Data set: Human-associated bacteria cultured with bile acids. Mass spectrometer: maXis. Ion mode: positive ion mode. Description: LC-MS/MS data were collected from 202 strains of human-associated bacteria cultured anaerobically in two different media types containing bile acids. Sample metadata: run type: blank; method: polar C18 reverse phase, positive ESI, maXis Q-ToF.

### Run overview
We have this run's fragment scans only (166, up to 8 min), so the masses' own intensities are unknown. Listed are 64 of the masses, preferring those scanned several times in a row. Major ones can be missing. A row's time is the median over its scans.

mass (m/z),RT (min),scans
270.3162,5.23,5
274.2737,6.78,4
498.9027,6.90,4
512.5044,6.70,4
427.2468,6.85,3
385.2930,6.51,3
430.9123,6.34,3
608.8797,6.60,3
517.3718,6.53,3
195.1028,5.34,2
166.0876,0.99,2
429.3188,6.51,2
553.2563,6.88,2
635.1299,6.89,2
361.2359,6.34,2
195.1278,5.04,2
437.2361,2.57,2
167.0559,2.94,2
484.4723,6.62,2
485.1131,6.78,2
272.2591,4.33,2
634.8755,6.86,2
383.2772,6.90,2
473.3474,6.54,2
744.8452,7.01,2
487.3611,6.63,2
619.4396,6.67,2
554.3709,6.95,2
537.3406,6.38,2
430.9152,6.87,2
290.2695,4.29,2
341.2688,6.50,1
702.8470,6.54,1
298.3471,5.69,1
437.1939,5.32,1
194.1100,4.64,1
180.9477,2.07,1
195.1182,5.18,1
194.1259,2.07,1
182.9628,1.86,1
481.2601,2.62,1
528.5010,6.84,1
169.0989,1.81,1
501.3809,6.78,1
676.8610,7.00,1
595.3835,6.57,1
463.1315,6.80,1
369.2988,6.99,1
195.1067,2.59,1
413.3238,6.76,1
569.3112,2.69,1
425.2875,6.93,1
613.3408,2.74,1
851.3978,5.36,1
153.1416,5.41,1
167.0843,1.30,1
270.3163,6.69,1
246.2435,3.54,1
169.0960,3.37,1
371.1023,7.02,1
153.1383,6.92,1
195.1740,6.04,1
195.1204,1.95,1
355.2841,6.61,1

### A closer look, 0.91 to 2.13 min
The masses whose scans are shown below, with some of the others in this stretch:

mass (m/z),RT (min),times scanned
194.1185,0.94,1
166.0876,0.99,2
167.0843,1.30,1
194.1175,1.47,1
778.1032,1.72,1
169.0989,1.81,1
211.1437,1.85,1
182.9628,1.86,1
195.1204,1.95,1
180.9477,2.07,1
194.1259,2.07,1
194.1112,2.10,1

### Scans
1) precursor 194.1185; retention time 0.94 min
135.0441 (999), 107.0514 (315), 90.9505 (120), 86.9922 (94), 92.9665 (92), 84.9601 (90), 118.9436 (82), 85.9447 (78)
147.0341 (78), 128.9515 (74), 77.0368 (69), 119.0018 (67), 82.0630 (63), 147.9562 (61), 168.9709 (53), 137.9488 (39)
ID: The ion is C11H16NO2+. This scan alone may not settle the call.
Peaks: 135.0441 C8H7O2+ (loss of C3H9N)

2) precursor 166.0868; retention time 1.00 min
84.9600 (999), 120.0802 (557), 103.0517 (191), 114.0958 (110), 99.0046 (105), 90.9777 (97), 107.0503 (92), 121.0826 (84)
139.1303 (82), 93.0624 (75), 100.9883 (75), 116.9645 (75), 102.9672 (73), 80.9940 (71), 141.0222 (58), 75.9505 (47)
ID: Best ion formula, uncertain: C9H12NO2+. This scan alone may not settle the call. Much of the strong signal is not assigned to this ion.

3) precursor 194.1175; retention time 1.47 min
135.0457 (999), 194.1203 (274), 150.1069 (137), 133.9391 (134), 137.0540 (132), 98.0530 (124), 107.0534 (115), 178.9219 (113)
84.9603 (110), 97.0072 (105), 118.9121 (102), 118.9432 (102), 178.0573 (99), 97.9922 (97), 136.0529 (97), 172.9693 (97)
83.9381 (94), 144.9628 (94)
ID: Best ion formula, uncertain: C11H16NO2+. Much of the strong signal is not assigned to this ion.

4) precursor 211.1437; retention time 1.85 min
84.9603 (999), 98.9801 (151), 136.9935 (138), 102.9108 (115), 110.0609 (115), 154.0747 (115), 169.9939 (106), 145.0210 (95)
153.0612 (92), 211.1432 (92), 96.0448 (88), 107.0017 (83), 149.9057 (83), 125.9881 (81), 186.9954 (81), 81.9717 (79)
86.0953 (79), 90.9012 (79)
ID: Best ion formula, uncertain: C11H19N2O2+. This ion alone may not settle the call. Much of the strong signal is not assigned to this ion.

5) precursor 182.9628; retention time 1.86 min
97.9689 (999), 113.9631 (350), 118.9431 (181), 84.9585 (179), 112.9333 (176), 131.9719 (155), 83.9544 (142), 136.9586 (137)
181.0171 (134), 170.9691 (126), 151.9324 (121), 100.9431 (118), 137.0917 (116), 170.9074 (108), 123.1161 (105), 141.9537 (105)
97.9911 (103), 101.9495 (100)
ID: Reads as inorganic or metal-containing ion.

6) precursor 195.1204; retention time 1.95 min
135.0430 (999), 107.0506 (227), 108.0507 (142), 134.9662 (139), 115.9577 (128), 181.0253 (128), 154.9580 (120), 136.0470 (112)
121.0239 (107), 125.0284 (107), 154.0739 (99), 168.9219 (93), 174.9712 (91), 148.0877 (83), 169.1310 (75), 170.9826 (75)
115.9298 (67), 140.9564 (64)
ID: Best ion formula, uncertain: C11H16NO2+. The selected precursor is its M+1 isotope peak.

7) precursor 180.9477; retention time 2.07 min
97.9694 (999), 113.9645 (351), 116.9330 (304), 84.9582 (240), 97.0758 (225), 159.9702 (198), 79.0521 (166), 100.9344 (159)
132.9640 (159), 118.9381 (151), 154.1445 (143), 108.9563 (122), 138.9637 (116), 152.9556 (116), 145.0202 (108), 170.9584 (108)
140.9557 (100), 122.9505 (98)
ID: Reads as inorganic or metal-containing ion.

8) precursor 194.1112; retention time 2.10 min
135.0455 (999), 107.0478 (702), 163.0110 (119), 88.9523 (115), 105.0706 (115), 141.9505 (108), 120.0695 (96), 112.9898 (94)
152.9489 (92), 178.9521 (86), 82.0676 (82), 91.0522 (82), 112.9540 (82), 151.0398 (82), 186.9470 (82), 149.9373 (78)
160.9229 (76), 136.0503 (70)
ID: No annotation.

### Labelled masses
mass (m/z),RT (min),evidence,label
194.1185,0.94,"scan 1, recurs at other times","probably C11H16NO2+ (perhaps background, or a peak's tail)"
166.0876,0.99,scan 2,tentatively C9H12NO2+ (the spectrum may be mixed)
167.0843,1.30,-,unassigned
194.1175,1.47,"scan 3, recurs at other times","tentatively C11H16NO2+ (the spectrum may be mixed) (perhaps background, or a peak's tail)"
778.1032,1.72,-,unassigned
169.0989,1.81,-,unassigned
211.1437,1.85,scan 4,tentatively C11H19N2O2+ (the spectrum may be mixed)
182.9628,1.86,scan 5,probably an inorganic or metal-containing ion
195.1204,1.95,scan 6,perhaps an isotope peak of C11H16NO2+
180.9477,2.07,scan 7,probably an inorganic or metal-containing ion
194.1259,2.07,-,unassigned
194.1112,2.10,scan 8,unassigned